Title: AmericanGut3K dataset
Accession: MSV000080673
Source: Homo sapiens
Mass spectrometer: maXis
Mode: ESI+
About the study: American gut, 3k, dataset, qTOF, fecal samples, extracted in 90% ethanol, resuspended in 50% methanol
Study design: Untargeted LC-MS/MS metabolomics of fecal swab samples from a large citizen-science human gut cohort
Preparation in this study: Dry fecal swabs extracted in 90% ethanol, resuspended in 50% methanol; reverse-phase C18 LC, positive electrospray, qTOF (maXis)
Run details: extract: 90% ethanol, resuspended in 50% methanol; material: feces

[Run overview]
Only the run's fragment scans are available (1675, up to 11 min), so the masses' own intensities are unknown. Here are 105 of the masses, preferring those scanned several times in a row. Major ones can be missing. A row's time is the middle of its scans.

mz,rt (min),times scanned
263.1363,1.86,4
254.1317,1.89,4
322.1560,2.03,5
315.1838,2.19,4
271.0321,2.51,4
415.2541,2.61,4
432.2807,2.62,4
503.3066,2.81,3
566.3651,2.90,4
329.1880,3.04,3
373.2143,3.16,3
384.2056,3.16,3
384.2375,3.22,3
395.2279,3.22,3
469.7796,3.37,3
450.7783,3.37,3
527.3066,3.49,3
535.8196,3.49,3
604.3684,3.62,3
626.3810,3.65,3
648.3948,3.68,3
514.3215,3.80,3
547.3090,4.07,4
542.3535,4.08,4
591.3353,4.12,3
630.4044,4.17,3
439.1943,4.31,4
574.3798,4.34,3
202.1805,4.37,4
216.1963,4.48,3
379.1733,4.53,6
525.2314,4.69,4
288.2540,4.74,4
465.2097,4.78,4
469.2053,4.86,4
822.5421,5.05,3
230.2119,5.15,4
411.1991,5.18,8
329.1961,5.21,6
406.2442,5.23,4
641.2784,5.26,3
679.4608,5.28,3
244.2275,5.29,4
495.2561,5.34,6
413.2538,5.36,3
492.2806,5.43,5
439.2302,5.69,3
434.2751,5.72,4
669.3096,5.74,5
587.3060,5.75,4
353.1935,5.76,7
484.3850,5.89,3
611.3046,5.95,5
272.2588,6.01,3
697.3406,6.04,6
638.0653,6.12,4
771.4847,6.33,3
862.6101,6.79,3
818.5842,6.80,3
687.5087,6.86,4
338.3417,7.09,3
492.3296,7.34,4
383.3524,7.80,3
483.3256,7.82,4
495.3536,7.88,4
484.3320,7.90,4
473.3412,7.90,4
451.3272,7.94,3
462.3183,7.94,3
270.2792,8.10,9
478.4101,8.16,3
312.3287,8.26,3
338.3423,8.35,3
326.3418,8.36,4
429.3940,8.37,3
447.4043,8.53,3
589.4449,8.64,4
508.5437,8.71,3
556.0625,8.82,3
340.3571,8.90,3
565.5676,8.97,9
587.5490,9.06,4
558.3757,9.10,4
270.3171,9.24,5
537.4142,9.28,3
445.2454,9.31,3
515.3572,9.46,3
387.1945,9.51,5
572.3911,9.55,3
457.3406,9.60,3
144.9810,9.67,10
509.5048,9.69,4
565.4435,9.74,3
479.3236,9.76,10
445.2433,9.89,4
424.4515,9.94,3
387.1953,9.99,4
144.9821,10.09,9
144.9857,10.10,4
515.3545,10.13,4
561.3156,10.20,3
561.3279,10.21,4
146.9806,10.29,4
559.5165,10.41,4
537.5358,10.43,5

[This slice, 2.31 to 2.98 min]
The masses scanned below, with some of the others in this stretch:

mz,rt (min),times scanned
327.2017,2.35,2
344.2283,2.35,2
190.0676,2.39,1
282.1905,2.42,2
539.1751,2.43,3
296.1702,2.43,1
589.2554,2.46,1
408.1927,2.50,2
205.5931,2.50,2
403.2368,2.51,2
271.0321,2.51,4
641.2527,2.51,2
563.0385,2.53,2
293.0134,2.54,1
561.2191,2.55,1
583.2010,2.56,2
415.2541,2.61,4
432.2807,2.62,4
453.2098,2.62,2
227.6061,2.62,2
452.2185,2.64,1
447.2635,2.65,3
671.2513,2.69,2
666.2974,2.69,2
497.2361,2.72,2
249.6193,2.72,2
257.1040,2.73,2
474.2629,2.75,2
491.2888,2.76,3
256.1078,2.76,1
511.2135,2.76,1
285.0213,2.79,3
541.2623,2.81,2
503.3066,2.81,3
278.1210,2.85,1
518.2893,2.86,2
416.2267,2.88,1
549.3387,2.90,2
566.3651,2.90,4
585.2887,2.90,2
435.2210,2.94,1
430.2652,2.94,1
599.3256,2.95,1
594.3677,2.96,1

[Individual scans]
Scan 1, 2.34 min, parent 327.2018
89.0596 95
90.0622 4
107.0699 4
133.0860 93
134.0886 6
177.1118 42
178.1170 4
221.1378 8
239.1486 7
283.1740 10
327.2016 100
Composition C14H31O8+; not identified further. (p = 1.00).
Peak assignments: 327.2016: C14H31O8+ (precursor); 283.1740: C12H27O7+ (C2H4O lost); 239.1486: C10H23O6+ (C4H8O2 lost); 221.1378: C10H21O5+; 107.0699: C4H11O3+; 89.0596: C4H9O2+

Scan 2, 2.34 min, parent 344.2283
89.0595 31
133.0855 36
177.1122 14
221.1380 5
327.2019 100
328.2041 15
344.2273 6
Best structure, with high confidence: heptaethylene glycol, OCCOCCOCCOCCOCCOCCOCCO (C14H30O8, [M+NH4]+). (p = 0.97).
Chance of each structure for C14H30O8 [M+NH4]+: heptaethylene glycol, OCCOCCOCCOCCOCCOCCOCCO 97%; something else 3%
Peak assignments: 344.2273: C14H34NO8+ (precursor); 327.2019: C14H31O8+ (NH3 lost); 89.0595: C4H9O2+ (*CCOCCO)

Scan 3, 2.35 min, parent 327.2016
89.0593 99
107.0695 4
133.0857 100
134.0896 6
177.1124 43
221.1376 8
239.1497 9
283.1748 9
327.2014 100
Elutes with scan 2, and together they fit one molecule, C14H30O8, as [M+NH4]+ there and [M+H]+ here. The ion is then C14H31O8+.
Peak assignments: 327.2014: C14H31O8+ (precursor); 283.1748: C12H27O7+ (C2H4O lost); 239.1497: C10H23O6+ (C4H8O2 lost); 221.1376: C10H21O5+; 107.0695: C4H11O3+; 89.0593: C4H9O2+

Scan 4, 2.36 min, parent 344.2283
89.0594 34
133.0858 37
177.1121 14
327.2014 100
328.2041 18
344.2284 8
Best structure, with high confidence: heptaethylene glycol, OCCOCCOCCOCCOCCOCCOCCO (C14H30O8, [M+NH4]+). (p = 0.97).
Chance of each structure for C14H30O8 [M+NH4]+: heptaethylene glycol, OCCOCCOCCOCCOCCOCCOCCO 97%; something else 3%
Peak assignments: 344.2284: C14H34NO8+ (precursor); 327.2014: C14H31O8+ (NH3 lost); 89.0594: C4H9O2+ (*CCOCCO)

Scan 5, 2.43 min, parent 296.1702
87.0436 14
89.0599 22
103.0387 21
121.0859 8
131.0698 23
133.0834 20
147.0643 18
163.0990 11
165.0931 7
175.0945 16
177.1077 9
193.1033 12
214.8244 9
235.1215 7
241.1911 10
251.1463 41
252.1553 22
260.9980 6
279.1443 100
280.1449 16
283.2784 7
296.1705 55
Likely formula C12H22O7 ([M+NH4]+, ion C12H26NO7+). (p = 0.93).
Chance of each structure for C12H22O7 [M+NH4]+: O=CCOCCOCCOCCOCCOCC=O 10%; 1,4,7,10,13,16-hexaoxacyclooctadecan-2-one, O=C1COCCOCCOCCOCCOCCO1 9%; something else 81%
Peak assignments: 296.1705: C12H26NO7+ (precursor); 279.1443: C12H23O7+ (NH3 lost); 163.0990: C10H13NO+•; 147.0643: C6H11O4+; 131.0698: C6H11O3+; 121.0859: C5H13O3+; 103.0387: C4H7O3+; 89.0599: C4H9O2+; 87.0436: C4H7O2+

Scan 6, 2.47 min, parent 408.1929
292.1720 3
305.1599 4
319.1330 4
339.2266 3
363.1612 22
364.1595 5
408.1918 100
C20H27FN3O5+ fits the precursor's mass; [M+H]+ of C20H26FN3O5. Structure not assigned.
Peak assignments: 408.1918: C20H27FN3O5+ (precursor); 319.1330: C18H20FO4+ (C2H7N3O lost); 305.1599: C17H23NO4+•; 292.1720: C17H23FNO2+

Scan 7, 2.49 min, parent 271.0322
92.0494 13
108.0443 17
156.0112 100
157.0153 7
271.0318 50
[M+H]+ of sulfamethizole (C9H10N4O2S2); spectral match. Nc1ccc(S(=O)(=O)Nc2nnc(C)s2)cc1.
Peak assignments: 271.0318: C9H11N4O2S2+ (precursor); 156.0112: C6H6NO2S+ (*S(=O)(=O)c1ccc(N)cc1); 108.0443: C6H6NO+; 92.0494: C6H6N+ (*c1ccc(N)cc1)

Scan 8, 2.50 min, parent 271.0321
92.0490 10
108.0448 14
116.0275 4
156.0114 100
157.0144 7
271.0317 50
Putatively sulfamethizole (C9H10N4O2S2, [M+H]+): Cc1nnc(NS(=O)(=O)c2ccc(N)cc2)s1.
Peak assignments: 271.0317: C9H11N4O2S2+ (precursor); 156.0114: C6H6NO2S+ (*S(=O)(=O)c1ccc(N)cc1); 116.0275: C3H6N3S+; 108.0448: C6H6NO+; 92.0490: C6H6N+ (*c1ccc(N)cc1)

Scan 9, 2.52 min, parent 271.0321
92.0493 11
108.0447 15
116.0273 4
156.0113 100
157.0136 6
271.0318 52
[M+H]+ of sulfamethizole (C9H10N4O2S2); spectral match. Cc1nnc(NS(=O)(=O)c2ccc(N)cc2)s1.
Peak assignments: 271.0318: C9H11N4O2S2+ (precursor); 156.0113: C6H6NO2S+ (*S(=O)(=O)c1ccc(N)cc1); 116.0273: C3H6N3S+; 108.0447: C6H6NO+; 92.0493: C6H6N+ (*c1ccc(N)cc1)

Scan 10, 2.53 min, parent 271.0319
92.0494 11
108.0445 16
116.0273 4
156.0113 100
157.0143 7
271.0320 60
Level 2: sulfamethizole | C9H10N4O2S2 | [M+H]+ | Cc1nnc(NS(=O)(=O)c2ccc(N)cc2)s1.
Peak assignments: 271.0320: C9H11N4O2S2+ (precursor); 156.0113: C6H6NO2S+ (*S(=O)(=O)c1ccc(N)cc1); 116.0273: C3H6N3S+; 108.0445: C6H6NO+; 92.0494: C6H6N+ (*c1ccc(N)cc1)

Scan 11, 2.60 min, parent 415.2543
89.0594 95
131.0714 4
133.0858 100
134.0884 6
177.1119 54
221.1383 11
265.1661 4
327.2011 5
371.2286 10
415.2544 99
[M+H]+ of Nonaethylene glycol (C18H38O10); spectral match. OCCOCCOCCOCCOCCOCCOCCOCCOCCO.
Peak assignments: 415.2544: C18H39O10+ (precursor); 371.2286: C16H35O9+ (C2H4O lost); 327.2011: C14H31O8+ (*OCCOCCOCCOCCOCCOCCOCCO); 221.1383: C10H21O5+ (*CCOCCOCCOCCOCCO); 89.0594: C4H9O2+ (*CCOCCO)

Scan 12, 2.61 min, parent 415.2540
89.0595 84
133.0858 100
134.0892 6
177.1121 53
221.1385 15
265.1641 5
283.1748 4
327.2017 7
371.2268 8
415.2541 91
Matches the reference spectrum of Nonaethylene glycol. Formula C18H38O10, ion [M+H]+, structure OCCOCCOCCOCCOCCOCCOCCOCCOCCO.
Peak assignments: 415.2541: C18H39O10+ (precursor); 371.2268: C16H35O9+ (C2H4O lost); 327.2017: C14H31O8+ (*OCCOCCOCCOCCOCCOCCOCCO); 283.1748: C12H27O7+ (*OCCOCCOCCOCCOCCOCCO); 265.1641: C12H25O6+ (*CCOCCOCCOCCOCCOCCO); 221.1385: C10H21O5+ (*CCOCCOCCOCCOCCO); 89.0595: C4H9O2+ (*CCOCCO)

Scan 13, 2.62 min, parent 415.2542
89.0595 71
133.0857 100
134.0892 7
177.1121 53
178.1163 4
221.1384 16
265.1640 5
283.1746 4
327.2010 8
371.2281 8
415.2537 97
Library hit: Nonaethylene glycol; C18H38O10; [M+H]+; C(COCCOCCO)OCCOCCOCCOCCOCCOCCO.
Peak assignments: 415.2537: C18H39O10+ (precursor); 371.2281: C16H35O9+ (C2H4O lost); 327.2010: C14H31O8+ (*OCCOCCOCCOCCOCCOCCOCCO); 283.1746: C12H27O7+ (*OCCOCCOCCOCCOCCOCCO); 265.1640: C12H25O6+ (*CCOCCOCCOCCOCCOCCO); 221.1384: C10H21O5+ (*CCOCCOCCOCCOCCO); 89.0595: C4H9O2+ (*CCOCCO)

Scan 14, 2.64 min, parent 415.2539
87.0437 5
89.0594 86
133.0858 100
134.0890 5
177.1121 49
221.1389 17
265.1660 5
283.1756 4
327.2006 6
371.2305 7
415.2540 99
[M+H]+ of Nonaethylene glycol (C18H38O10); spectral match. OCCOCCOCCOCCOCCOCCOCCOCCOCCO.
Peak assignments: 415.2540: C18H39O10+ (precursor); 327.2006: C14H31O8+ (*OCCOCCOCCOCCOCCOCCOCCO); 283.1756: C12H27O7+ (*OCCOCCOCCOCCOCCOCCO); 221.1389: C10H21O5+ (*CCOCCOCCOCCOCCO); 89.0594: C4H9O2+ (*CCOCCO); 87.0437: C4H7O2+

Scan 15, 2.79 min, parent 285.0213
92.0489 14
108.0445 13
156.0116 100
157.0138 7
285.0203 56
Best structure, with high confidence: Sulfachloropyridazine, Nc1ccc(S(=O)(=O)Nc2ccc(Cl)nn2)cc1 (C10H9ClN4O2S, [M+H]+). (p = 0.91). Likely class: Benzene and substituted derivatives.
Chance of each structure for C10H9ClN4O2S [M+H]+: Sulfachloropyridazine, Nc1ccc(S(=O)(=O)Nc2ccc(Cl)nn2)cc1 91%; Sulfaclozine, Nc1ccc(S(=O)(=O)Nc2cncc(Cl)n2)cc1 4%; something else 5%
Peak assignments: 285.0203: C10H10ClN4O2S+ (precursor); 156.0116: C6H6NO2S+ (*S(=O)(=O)c1ccc(N)cc1); 108.0445: C6H6NO+; 92.0489: C6H6N+ (*c1ccc(N)cc1)

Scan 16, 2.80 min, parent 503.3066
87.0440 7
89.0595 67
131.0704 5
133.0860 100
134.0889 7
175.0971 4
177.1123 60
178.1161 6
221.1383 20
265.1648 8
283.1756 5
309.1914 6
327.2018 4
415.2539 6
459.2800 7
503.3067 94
C22H46O12, seen as [M+H]+. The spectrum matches undecaethylene glycol, C(COCCOCCOCCOCCO)OCCOCCOCCOCCOCCOCCO (MSI level 2). Isomers are not excluded.
Peak assignments: 503.3067: C22H47O12+ (precursor); 327.2018: C14H31O8+ (*OCCOCCOCCOCCOCCOCCOCCO); 283.1756: C12H27O7+ (*OCCOCCOCCOCCOCCOCCO); 265.1648: C12H25O6+ (*CCOCCOCCOCCOCCOCCO); 221.1383: C10H21O5+ (*CCOCCOCCOCCOCCO); 175.0971: C8H15O4+; 131.0704: C6H11O3+; 89.0595: C4H9O2+ (*CCOCCO); 87.0440: C4H7O2+

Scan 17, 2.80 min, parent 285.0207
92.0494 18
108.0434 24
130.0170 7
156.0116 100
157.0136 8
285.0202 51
Neutral formula C10H9ClN4O2S ([M+H]+); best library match Sulfachloropyridazine, SMILES Nc1ccc(S(=O)(=O)Nc2ccc(Cl)nn2)cc1. The isomer Sulfaclozine (Nc1ccc(S(=O)(=O)Nc2cncc(Cl)n2)cc1) fits about as well.
Peak assignments: 285.0202: C10H10ClN4O2S+ (precursor); 156.0116: C6H6NO2S+; 130.0170: C4H5ClN3+; 108.0434: C6H6NO+; 92.0494: C6H6N+

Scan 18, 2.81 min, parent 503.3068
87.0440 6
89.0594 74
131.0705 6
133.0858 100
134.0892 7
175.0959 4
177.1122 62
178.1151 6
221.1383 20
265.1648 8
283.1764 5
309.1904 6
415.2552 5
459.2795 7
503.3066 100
C22H46O12, seen as [M+H]+. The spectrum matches undecaethylene glycol, OCCOCCOCCOCCOCCOCCOCCOCCOCCOCCOCCO (MSI level 2).
Peak assignments: 503.3066: C22H47O12+ (precursor); 265.1648: C12H25O6+ (*CCOCCOCCOCCOCCOCCO); 221.1383: C10H21O5+ (*CCOCCOCCOCCOCCO); 175.0959: C8H15O4+; 131.0705: C6H11O3+; 89.0594: C4H9O2+ (*CCOCCO); 87.0440: C4H7O2+

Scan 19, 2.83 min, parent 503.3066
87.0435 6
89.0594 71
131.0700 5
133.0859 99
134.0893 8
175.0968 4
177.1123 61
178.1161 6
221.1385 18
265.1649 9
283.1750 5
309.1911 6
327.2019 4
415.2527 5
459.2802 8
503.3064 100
[M+H]+ of undecaethylene glycol (C22H46O12); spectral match. OCCOCCOCCOCCOCCOCCOCCOCCOCCOCCOCCO.
Peak assignments: 503.3064: C22H47O12+ (precursor); 327.2019: C14H31O8+ (*OCCOCCOCCOCCOCCOCCOCCO); 283.1750: C12H27O7+ (*OCCOCCOCCOCCOCCOCCO); 265.1649: C12H25O6+ (*CCOCCOCCOCCOCCOCCO); 221.1385: C10H21O5+ (*CCOCCOCCOCCOCCO); 175.0968: C8H15O4+; 131.0700: C6H11O3+; 89.0594: C4H9O2+ (*CCOCCO); 87.0435: C4H7O2+

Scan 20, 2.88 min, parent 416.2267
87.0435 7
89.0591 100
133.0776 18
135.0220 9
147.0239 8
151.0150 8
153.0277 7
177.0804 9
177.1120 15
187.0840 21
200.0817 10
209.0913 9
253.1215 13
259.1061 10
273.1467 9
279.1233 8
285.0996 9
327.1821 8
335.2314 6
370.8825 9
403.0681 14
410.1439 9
Fragments with one fitting formula: 89.0591 C4H9O2+, 87.0435 C4H7O2+. Often a marker: 89.0591 (polyethylene glycol unit); isomers are possible.

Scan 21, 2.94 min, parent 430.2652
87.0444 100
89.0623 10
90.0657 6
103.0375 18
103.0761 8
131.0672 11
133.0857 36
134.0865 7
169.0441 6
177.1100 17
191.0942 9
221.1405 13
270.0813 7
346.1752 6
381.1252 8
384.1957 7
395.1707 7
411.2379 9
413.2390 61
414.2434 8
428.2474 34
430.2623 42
Likely formula C18H36O10 ([M+NH4]+, ion C18H40NO10+). (p = 0.93).
Chance of each structure for C18H36O10 [M+NH4]+: CC(=O)OCCOCCOCCOCCOCCOCCOCCOCCO (in silico) 20%; something else 80%
Peak assignments: 430.2623: C18H40NO10+ (precursor); 413.2390: C18H37O10+ (NH3 lost); 221.1405: C13H19NO2+•; 103.0761: C5H11O2+; 87.0444: C4H7O2+

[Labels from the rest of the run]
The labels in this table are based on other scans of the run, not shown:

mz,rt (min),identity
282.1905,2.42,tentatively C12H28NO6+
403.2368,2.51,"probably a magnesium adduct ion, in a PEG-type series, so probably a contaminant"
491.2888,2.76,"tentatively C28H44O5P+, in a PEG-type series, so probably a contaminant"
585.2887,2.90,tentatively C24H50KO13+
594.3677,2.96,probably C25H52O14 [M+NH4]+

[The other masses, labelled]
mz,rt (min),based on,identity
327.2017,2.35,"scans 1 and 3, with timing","probably [M+H]+ of the molecule that gives 344.2283 (heptaethylene glycol), usually a lab contaminant"
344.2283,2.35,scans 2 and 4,"heptaethylene glycol, C14H30O8 [M+NH4]+, usually a lab contaminant"
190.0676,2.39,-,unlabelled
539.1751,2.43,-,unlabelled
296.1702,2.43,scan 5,probably C12H22O7 [M+NH4]+
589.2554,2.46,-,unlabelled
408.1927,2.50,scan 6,probably C20H26FN3O5 [M+H]+
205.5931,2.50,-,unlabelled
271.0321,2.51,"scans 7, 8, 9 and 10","putatively sulfamethizole, C9H10N4O2S2 [M+H]+, often an added standard"
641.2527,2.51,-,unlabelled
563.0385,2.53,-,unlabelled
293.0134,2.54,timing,"probably [M+Na]+ of the molecule that gives 271.0321 (putatively sulfamethizole), often an added standard"
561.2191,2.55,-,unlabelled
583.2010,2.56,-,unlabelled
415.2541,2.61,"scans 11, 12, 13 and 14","putatively Nonaethylene glycol, C18H38O10 [M+H]+, usually a lab contaminant"
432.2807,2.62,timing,"probably [M+NH4]+ of the molecule that gives 415.2541 (putatively Nonaethylene glycol), usually a lab contaminant"
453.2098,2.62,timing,"probably [M+K]+ of the molecule that gives 415.2541 (putatively Nonaethylene glycol), usually a lab contaminant"
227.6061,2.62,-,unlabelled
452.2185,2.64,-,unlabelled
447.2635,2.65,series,"likely a PEG-type polymer or detergent, one of a series with steps of C2H4O"
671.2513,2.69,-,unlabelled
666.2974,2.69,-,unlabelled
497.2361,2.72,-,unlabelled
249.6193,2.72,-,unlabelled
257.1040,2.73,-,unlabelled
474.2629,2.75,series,"likely a PEG-type polymer or detergent, one of a series with steps of C2H4O"
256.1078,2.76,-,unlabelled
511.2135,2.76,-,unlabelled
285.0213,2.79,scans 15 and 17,"Sulfachloropyridazine, C10H9ClN4O2S [M+H]+, often an added standard"
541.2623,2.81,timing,"probably [M+K]+ of the molecule that gives 503.3066 (putatively undecaethylene glycol), usually a lab contaminant"
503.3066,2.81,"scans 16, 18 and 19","putatively undecaethylene glycol, C22H46O12 [M+H]+, usually a lab contaminant"
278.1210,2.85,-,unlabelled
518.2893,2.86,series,"likely a PEG-type polymer or detergent, one of a series with steps of C2H4O"
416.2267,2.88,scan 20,unlabelled
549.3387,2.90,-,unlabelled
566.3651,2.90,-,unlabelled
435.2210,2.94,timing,probably [M+Na]+ of the molecule that gives 430.2652 (C18H36O10)
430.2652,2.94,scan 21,probably C18H36O10 [M+NH4]+
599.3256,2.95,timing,probably [M+Na]+ of the molecule that gives 594.3677 (C25H52O14)

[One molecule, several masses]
- At 2.35 min, 2 masses probably come from one molecule, heptaethylene glycol (C14H30O8), usually a lab contaminant: 344.2283 [M+NH4]+ and 327.2017 [M+H]+.
- At 2.51 min, 2 masses probably come from one molecule, putatively sulfamethizole (C9H10N4O2S2), often an added standard: 271.0321 [M+H]+ and 293.0134 [M+Na]+.
- At 2.61 min, 3 masses probably come from one molecule, putatively Nonaethylene glycol (C18H38O10), usually a lab contaminant: 415.2541 [M+H]+, 432.2807 [M+NH4]+ and 453.2098 [M+K]+.
- At 2.81 min, 2 masses probably come from one molecule, putatively undecaethylene glycol (C22H46O12), usually a lab contaminant: 503.3066 [M+H]+ and 541.2623 [M+K]+.
- At 2.94 min, 2 masses probably come from one molecule, C18H36O10: 430.2652 [M+NH4]+ and 435.2210 [M+Na]+.
- At 2.96 min, 2 masses probably come from one molecule, C25H52O14: 594.3677 [M+NH4]+ and 599.3256 [M+Na]+.